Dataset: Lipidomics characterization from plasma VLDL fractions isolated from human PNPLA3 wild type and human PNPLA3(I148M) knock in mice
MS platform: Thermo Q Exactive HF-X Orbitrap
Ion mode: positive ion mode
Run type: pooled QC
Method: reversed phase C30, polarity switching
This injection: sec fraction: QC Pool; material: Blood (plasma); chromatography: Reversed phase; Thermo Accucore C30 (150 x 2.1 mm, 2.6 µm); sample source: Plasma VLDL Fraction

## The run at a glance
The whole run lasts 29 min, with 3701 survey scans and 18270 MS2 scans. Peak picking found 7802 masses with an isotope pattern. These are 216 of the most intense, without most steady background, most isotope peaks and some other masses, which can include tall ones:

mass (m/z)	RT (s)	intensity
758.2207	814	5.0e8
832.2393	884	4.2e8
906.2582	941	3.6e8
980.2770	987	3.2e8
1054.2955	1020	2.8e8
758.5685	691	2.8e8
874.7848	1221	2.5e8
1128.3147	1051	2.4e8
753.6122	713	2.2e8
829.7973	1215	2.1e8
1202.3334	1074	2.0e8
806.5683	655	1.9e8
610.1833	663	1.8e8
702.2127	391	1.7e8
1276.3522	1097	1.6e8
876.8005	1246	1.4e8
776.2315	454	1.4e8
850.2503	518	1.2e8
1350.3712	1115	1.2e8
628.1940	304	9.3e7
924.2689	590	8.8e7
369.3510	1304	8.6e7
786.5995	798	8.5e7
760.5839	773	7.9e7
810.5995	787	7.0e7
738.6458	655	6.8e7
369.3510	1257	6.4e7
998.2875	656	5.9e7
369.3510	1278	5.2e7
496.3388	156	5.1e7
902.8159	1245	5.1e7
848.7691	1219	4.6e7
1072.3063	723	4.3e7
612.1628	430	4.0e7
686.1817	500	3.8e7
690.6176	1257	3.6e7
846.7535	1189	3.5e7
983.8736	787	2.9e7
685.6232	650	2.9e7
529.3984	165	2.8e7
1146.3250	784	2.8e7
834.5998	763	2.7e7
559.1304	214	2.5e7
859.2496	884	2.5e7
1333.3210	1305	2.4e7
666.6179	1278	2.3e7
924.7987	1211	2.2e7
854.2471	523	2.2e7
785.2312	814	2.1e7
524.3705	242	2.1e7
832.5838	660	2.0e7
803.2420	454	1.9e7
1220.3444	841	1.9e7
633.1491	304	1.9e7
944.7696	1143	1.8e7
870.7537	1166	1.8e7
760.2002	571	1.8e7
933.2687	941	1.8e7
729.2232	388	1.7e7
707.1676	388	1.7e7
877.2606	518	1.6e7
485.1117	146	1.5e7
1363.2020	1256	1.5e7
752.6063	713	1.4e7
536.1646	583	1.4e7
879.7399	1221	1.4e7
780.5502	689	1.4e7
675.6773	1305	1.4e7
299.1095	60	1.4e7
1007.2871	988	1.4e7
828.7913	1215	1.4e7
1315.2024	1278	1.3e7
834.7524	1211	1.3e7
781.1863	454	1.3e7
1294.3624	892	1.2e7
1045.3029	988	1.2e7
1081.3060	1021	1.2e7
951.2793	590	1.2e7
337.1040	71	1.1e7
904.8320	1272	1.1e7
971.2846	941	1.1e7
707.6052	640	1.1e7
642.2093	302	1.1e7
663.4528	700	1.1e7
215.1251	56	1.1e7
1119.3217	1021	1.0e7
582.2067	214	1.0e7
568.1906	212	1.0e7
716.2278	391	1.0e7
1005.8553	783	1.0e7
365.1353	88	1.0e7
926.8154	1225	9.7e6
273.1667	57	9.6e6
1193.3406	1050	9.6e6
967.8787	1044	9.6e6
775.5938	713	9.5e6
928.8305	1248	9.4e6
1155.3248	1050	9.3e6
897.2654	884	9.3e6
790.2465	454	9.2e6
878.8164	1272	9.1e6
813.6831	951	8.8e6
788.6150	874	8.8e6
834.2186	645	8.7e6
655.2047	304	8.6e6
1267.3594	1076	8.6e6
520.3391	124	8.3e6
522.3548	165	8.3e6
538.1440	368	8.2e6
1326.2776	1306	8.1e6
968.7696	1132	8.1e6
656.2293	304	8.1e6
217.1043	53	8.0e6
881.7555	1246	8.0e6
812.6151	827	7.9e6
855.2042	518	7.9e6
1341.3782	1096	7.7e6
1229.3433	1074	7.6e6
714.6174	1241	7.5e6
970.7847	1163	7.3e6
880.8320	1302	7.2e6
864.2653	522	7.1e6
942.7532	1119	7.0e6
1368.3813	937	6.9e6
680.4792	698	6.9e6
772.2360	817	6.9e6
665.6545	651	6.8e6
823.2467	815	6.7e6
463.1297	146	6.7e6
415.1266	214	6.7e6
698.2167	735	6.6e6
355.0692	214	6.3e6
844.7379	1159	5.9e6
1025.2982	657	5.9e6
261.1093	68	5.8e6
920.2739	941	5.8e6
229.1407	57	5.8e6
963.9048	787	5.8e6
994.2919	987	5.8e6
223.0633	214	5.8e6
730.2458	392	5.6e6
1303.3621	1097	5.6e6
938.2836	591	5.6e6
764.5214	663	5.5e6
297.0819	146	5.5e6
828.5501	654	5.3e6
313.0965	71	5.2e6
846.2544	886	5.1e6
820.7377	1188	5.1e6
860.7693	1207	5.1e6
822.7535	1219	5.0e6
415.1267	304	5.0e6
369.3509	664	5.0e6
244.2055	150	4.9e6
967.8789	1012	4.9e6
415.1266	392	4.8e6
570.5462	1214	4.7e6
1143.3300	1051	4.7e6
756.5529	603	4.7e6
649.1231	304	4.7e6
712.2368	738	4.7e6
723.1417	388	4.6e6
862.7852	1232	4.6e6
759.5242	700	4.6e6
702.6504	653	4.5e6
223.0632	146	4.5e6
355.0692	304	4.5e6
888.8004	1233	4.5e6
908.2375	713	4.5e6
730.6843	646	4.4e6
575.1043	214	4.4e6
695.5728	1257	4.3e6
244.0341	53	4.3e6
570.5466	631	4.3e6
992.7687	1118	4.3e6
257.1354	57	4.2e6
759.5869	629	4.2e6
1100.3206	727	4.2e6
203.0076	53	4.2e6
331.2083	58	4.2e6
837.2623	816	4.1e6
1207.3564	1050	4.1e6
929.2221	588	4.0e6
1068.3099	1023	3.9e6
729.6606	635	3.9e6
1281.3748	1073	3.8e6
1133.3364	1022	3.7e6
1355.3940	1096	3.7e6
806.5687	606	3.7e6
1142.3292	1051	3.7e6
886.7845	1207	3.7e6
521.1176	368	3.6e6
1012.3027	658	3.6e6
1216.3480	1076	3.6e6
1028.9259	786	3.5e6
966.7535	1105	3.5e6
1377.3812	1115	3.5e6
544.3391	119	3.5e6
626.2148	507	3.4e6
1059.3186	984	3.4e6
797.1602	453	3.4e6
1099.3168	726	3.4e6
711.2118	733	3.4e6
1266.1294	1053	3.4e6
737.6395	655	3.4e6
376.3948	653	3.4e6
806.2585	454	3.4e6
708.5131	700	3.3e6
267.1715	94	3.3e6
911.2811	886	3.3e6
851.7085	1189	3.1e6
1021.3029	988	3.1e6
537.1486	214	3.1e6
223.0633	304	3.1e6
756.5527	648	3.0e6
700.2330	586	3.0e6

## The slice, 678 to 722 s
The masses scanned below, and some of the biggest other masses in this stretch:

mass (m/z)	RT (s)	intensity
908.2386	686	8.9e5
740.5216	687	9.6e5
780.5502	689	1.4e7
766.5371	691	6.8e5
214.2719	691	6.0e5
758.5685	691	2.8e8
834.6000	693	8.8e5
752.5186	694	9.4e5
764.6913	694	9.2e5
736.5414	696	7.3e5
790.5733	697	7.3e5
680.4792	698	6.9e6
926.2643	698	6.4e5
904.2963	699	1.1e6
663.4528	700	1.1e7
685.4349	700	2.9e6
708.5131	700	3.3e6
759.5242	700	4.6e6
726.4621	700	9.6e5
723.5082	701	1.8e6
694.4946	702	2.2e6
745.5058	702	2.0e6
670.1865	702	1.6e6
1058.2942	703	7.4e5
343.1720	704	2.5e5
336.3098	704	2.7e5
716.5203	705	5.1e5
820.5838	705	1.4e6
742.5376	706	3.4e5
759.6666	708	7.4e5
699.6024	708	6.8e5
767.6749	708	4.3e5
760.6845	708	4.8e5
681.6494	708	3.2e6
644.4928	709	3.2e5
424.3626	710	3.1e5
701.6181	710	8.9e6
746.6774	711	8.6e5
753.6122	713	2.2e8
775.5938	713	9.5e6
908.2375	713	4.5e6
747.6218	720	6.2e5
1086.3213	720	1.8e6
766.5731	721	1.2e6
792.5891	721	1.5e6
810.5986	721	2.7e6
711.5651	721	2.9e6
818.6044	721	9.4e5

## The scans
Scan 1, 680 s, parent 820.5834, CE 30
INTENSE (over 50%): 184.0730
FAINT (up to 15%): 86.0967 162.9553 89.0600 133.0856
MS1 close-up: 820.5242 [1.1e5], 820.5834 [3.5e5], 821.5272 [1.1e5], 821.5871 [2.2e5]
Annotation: The ion is C47H83NO8P+. Likely class: Glycerophospholipids.
Peaks:
m/z 86.0967 C5H12N+
m/z 184.0730 C5H15NO4P+

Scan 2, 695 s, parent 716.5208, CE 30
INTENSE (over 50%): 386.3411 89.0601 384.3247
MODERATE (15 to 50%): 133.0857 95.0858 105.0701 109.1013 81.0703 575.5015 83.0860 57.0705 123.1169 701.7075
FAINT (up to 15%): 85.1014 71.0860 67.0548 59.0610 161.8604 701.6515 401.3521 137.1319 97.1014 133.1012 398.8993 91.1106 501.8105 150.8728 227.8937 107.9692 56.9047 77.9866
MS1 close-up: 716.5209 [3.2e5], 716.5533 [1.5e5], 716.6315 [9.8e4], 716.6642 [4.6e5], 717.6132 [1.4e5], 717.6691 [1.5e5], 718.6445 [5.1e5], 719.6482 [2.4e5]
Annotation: Tentatively the lipid PE 34:2 (C39H74NO8P, [M+H]+). The spectrum may be mixed.
Peaks:
m/z 57.0705 C4H9+
m/z 67.0548 C5H7+
m/z 71.0860 C5H11+
m/z 81.0703 C6H9+
m/z 83.0860 C6H11+
m/z 85.1014 C6H13+
m/z 95.0858 C7H11+
m/z 97.1014 C7H13+
m/z 105.0701 C8H9+
m/z 109.1013 C8H13+
m/z 123.1169 C9H15+
m/z 133.1012 C10H13+
m/z 137.1319 C10H17+
m/z 386.3411 C26H44NO+

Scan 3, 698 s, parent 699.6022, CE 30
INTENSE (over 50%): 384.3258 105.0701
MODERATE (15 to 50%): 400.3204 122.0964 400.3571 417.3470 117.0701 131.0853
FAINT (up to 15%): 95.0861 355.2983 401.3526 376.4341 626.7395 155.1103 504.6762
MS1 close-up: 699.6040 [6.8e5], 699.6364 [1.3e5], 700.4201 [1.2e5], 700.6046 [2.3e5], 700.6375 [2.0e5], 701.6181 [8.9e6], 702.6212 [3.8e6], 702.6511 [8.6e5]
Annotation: Best ion formula, uncertain: C44H79N2O4+.
Peaks:
m/z 95.0861 C7H11+
m/z 105.0701 C8H9+
m/z 117.0701 C9H9+
m/z 122.0964 C8H12N+
m/z 131.0853 C10H11+
m/z 384.3258 C26H42NO+
m/z 400.3204 C26H42NO2+
m/z 400.3571 C27H46NO+
m/z 401.3526 C26H45N2O+
m/z 417.3470 C26H45N2O2+
Possible structures for C44H78N2O4 [M+H]+ (probability):
CCCCCCC(O)CC=CCCCCCCCC(=O)NCc1cccc(CNC(=O)CCCCCCCCCCC(O)CCCCCC)c1 (in silico), p=0.15
other, p=0.85

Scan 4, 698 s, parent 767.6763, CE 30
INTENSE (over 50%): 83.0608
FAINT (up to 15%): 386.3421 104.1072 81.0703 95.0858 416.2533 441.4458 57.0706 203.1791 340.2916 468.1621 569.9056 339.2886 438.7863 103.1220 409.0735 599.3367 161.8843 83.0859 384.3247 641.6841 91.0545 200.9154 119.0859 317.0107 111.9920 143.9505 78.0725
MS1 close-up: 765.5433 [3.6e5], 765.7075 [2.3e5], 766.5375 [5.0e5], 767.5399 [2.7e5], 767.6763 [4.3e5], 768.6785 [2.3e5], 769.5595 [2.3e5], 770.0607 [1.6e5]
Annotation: Fragments with one fitting formula: 104.1072 C5H14NO+, 83.0608 C4H7N2+. Formula: undetermined. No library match.

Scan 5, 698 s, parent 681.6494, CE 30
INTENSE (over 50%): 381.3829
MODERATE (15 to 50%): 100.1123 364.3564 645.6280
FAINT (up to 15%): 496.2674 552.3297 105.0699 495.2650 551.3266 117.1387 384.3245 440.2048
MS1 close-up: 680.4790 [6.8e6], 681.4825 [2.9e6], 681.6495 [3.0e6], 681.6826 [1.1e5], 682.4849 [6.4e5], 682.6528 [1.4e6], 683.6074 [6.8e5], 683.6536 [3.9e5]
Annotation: The ion is C42H85N2O4+. The spectrum may be mixed.

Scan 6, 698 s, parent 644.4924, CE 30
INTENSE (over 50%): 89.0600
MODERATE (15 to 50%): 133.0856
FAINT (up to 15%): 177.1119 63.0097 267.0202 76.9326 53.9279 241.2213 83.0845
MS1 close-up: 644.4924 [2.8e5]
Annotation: [M+NH4]+ of C32H66O11; a weak lead is CCCCCCCCCCCCOCCOCCOCCOCCOCCOCCOCCOCCOCCOCCO or something close to it. Likely class: Organooxygen compounds.
Peaks:
m/z 89.0600 C4H9O2+
m/z 133.0856 C6H13O3+
m/z 177.1119 C8H17O4+
Possible structures for C32H66O11 [M+NH4]+ (probability):
CCCCCCCCCCCCOCCOCCOCCOCCOCCOCCOCCOCCOCCOCCO, p=0.37
other, p=0.63

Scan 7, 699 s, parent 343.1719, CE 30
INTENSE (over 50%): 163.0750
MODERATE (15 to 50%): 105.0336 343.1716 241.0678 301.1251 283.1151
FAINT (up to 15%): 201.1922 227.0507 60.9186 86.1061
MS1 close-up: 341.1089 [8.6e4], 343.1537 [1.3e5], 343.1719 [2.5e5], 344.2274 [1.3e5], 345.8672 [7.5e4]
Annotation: Precursor loses C3H6 to 301.1251. Ranked ion formulas (unconfirmed): C21H27O2S+ 0.67; C15H28NaO7+ 0.13. Assuming C21H27O2S+: fragments: 301.1251 C18H21O2S+, 283.1151 C18H19OS+, 241.0678 C15H13OS+, 163.0750 C10H11O2+, 105.0336 C7H5O+. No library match.

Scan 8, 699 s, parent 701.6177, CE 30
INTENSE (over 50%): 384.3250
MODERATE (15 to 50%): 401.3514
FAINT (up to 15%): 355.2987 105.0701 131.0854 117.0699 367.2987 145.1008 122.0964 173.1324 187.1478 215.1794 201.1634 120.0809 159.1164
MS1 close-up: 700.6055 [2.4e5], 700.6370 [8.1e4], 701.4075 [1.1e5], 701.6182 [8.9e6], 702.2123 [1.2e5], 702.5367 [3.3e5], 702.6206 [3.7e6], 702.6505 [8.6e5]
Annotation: Best ion formula, uncertain: C44H81N2O4+. Likely class: Fatty Acyls.
Peaks:
m/z 105.0701 C8H9+
m/z 117.0699 C9H9+
m/z 131.0854 C10H11+
m/z 145.1008 C11H13+
Possible structures for C44H80N2O4 [M+H]+ (probability):
CCCCCCC(O)CCCCCCCCCCC(=O)NCc1cccc(CNC(=O)CCCCCCCCCCC(O)CCCCCC)c1, p=0.51
other, p=0.49

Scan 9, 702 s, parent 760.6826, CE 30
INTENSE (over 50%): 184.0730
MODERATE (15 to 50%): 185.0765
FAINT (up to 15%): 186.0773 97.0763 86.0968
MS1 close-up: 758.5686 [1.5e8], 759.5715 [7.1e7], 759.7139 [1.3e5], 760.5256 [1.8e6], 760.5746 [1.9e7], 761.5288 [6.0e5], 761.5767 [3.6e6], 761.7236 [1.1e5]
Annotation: Fragments with one fitting formula: 97.0763 C5H9N2+, 86.0968 C5H12N+. Formula: undetermined. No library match. The spectrum may be mixed.

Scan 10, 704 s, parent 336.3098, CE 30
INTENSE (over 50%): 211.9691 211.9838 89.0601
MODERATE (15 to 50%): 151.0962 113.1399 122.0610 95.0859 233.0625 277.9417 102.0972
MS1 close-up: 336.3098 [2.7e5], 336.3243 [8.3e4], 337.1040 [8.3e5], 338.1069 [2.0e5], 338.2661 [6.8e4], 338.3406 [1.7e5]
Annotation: Fragments with one fitting formula: 95.0859 C7H11+, 89.0601 C4H9O2+. Commonly read as 89.0601 (polyethylene glycol unit), though other structures fit. Formula: undetermined. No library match.

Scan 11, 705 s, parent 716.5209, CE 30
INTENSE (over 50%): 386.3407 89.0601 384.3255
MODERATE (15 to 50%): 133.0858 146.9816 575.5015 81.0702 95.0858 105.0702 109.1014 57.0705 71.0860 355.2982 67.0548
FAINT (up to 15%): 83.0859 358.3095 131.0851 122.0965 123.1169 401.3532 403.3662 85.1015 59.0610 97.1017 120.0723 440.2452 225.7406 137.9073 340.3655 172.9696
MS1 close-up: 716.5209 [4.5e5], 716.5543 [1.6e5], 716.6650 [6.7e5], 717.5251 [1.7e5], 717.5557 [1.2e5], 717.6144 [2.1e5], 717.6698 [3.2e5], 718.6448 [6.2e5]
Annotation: Tentatively the lipid PE 34:2 (C39H74NO8P, [M+H]+). The spectrum may be mixed.
Peaks:
m/z 57.0705 C4H9+
m/z 67.0548 C5H7+
m/z 71.0860 C5H11+
m/z 81.0702 C6H9+
m/z 83.0859 C6H11+
m/z 85.1015 C6H13+
m/z 95.0858 C7H11+
m/z 97.1017 C7H13+
m/z 105.0702 C8H9+
m/z 109.1014 C8H13+
m/z 122.0965 C8H12N+
m/z 123.1169 C9H15+
m/z 131.0851 C10H11+
m/z 384.3255 C26H42NO+

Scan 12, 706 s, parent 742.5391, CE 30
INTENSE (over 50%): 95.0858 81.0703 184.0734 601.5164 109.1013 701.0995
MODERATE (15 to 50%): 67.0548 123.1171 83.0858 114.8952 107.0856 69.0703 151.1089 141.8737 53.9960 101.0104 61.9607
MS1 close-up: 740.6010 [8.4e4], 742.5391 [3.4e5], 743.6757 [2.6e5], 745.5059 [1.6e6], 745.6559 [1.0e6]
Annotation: The ion is best explained as C41H77NO8P+.
Peaks:
m/z 67.0548 C5H7+
m/z 69.0703 C5H9+
m/z 81.0703 C6H9+
m/z 83.0858 C6H11+
m/z 95.0858 C7H11+
m/z 107.0856 C8H11+
m/z 109.1013 C8H13+
m/z 123.1171 C9H15+
m/z 184.0734 C5H15NO4P+

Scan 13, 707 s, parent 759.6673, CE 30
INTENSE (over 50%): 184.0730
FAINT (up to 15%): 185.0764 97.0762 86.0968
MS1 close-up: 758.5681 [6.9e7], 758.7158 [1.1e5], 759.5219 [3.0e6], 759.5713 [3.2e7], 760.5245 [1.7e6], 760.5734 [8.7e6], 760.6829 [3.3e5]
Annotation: Fragments with one fitting formula: 97.0762 C5H9N2+, 86.0968 C5H12N+. Formula: undetermined. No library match. The spectrum may be mixed.

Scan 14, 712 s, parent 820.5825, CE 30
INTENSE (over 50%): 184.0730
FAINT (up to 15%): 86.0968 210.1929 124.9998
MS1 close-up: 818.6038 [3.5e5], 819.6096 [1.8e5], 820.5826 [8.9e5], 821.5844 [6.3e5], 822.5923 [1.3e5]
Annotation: The ion is C47H83NO8P+.
Peaks:
m/z 86.0968 C5H12N+
m/z 184.0730 C5H15NO4P+

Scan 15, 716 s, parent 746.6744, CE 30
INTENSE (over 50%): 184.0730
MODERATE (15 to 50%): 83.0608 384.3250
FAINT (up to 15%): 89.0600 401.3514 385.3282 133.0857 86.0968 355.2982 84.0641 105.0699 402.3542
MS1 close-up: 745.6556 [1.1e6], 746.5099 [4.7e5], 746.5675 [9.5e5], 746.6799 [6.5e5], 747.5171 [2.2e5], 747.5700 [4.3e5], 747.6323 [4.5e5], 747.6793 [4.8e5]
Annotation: Fragments with one fitting formula: 133.0857 C6H13O3+, 89.0600 C4H9O2+, 83.0608 C4H7N2+. Formula: undetermined. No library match. The spectrum may be mixed.

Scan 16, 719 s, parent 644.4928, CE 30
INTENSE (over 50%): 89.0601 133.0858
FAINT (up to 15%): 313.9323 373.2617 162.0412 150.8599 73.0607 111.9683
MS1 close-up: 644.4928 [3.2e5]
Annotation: [M+NH4]+ of C32H66O11; a weak lead is CCCCCCCCCCCCOCCOCCOCCOCCOCCOCCOCCOCCOCCOCCO or something close to it. Likely class: Organooxygen compounds.
Peaks:
m/z 89.0601 C4H9O2+
m/z 133.0858 C6H13O3+

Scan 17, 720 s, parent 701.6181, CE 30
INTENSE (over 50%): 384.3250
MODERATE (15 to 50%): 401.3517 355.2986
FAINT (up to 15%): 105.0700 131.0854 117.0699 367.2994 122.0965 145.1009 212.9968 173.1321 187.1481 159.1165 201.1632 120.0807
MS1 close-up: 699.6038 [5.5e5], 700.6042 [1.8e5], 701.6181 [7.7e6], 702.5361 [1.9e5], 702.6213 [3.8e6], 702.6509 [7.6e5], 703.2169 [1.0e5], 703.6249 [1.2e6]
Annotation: Best ion formula, uncertain: C44H81N2O4+. Likely class: Fatty Acyls.
Peaks:
m/z 105.0700 C8H9+
m/z 117.0699 C9H9+
m/z 122.0965 C8H12N+
m/z 131.0854 C10H11+
m/z 145.1009 C11H13+
m/z 367.2994 C26H39O+
Possible structures for C44H80N2O4 [M+H]+ (probability):
CCCCCCC(O)CCCCCCCCCCC(=O)NCc1cccc(CNC(=O)CCCCCCCCCCC(O)CCCCCC)c1, p=0.51
other, p=0.49

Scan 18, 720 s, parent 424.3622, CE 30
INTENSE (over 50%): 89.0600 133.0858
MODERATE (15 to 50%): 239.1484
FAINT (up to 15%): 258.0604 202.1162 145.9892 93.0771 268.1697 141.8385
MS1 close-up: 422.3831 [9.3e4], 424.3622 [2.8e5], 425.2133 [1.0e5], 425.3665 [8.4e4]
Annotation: [M+NH4]+ of C22H46O6; probably Laureth-5, CCCCCCCCCCCCOCCOCCOCCOCCOCCO or a near isomer.
Peaks:
m/z 239.1484 C10H23O6+
Possible structures for C22H46O6 [M+NH4]+ (probability):
Laureth-5, CCCCCCCCCCCCOCCOCCOCCOCCOCCO, p=0.34
CCCCCCCCCCC(C)OCCOCCOCCOCCOCCO, p=0.06
other, p=0.60

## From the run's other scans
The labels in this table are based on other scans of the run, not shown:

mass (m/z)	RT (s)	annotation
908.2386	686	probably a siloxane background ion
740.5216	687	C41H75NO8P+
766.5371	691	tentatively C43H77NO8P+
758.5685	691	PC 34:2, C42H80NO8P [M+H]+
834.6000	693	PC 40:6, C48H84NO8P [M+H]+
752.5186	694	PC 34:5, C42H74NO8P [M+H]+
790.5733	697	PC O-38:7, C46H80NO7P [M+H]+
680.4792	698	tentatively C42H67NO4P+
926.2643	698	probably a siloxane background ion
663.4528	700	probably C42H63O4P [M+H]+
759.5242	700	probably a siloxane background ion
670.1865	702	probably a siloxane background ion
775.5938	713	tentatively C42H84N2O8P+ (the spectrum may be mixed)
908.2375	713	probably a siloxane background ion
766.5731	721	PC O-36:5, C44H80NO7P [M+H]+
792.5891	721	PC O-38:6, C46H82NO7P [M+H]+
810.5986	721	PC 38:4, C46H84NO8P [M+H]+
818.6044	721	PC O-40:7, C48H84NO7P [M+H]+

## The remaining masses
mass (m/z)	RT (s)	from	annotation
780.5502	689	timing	probably [M+Na]+ of the molecule that gives 758.5685 (PC 34:2)
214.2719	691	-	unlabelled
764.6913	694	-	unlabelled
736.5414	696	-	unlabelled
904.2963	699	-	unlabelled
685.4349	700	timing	probably [M+Na]+ of the molecule that gives 663.4528 (C42H63O4P)
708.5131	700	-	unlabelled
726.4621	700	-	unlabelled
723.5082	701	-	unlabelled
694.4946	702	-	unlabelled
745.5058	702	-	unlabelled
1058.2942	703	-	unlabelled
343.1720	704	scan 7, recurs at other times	unlabelled (perhaps background, or a peak's tail)
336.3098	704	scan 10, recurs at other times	unlabelled (perhaps background, or a peak's tail)
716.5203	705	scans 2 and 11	tentatively PE 34:2, C39H74NO8P [M+H]+ (the spectrum may be mixed)
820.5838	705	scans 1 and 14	C47H83NO8P+
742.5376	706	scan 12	C41H77NO8P+
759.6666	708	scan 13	unlabelled
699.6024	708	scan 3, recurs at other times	tentatively C44H79N2O4+ (perhaps background, or a peak's tail)
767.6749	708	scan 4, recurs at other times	unlabelled (perhaps background, or a peak's tail)
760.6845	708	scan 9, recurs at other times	unlabelled (perhaps background, or a peak's tail)
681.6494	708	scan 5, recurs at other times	probably C42H85N2O4+ (the spectrum may be mixed) (perhaps background, or a peak's tail)
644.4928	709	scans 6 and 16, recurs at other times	tentatively CCCCCCCCCCCCOCCOCCOCCOCCOCCOCCOCCOCCOCCOCCO or an isomer, C32H66O11 [M+NH4]+, usually a lab contaminant (perhaps background, or a peak's tail)
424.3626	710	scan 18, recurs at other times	likely Laureth-5 or an isomer, C22H46O6 [M+NH4]+, usually a lab contaminant (perhaps background, or a peak's tail)
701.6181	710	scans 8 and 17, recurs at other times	tentatively C44H81N2O4+ (perhaps background, or a peak's tail)
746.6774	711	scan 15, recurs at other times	unlabelled (perhaps background, or a peak's tail)
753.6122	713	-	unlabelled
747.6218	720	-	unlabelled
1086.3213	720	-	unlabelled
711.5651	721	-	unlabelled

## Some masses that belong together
- At 691 s, 2 masses probably come from one molecule, PC 34:2 (C42H80NO8P): 758.5685 [M+H]+ and 780.5502 [M+Na]+.
- At 700 s, 2 masses probably come from one molecule, C42H63O4P: 663.4528 [M+H]+ and 685.4349 [M+Na]+.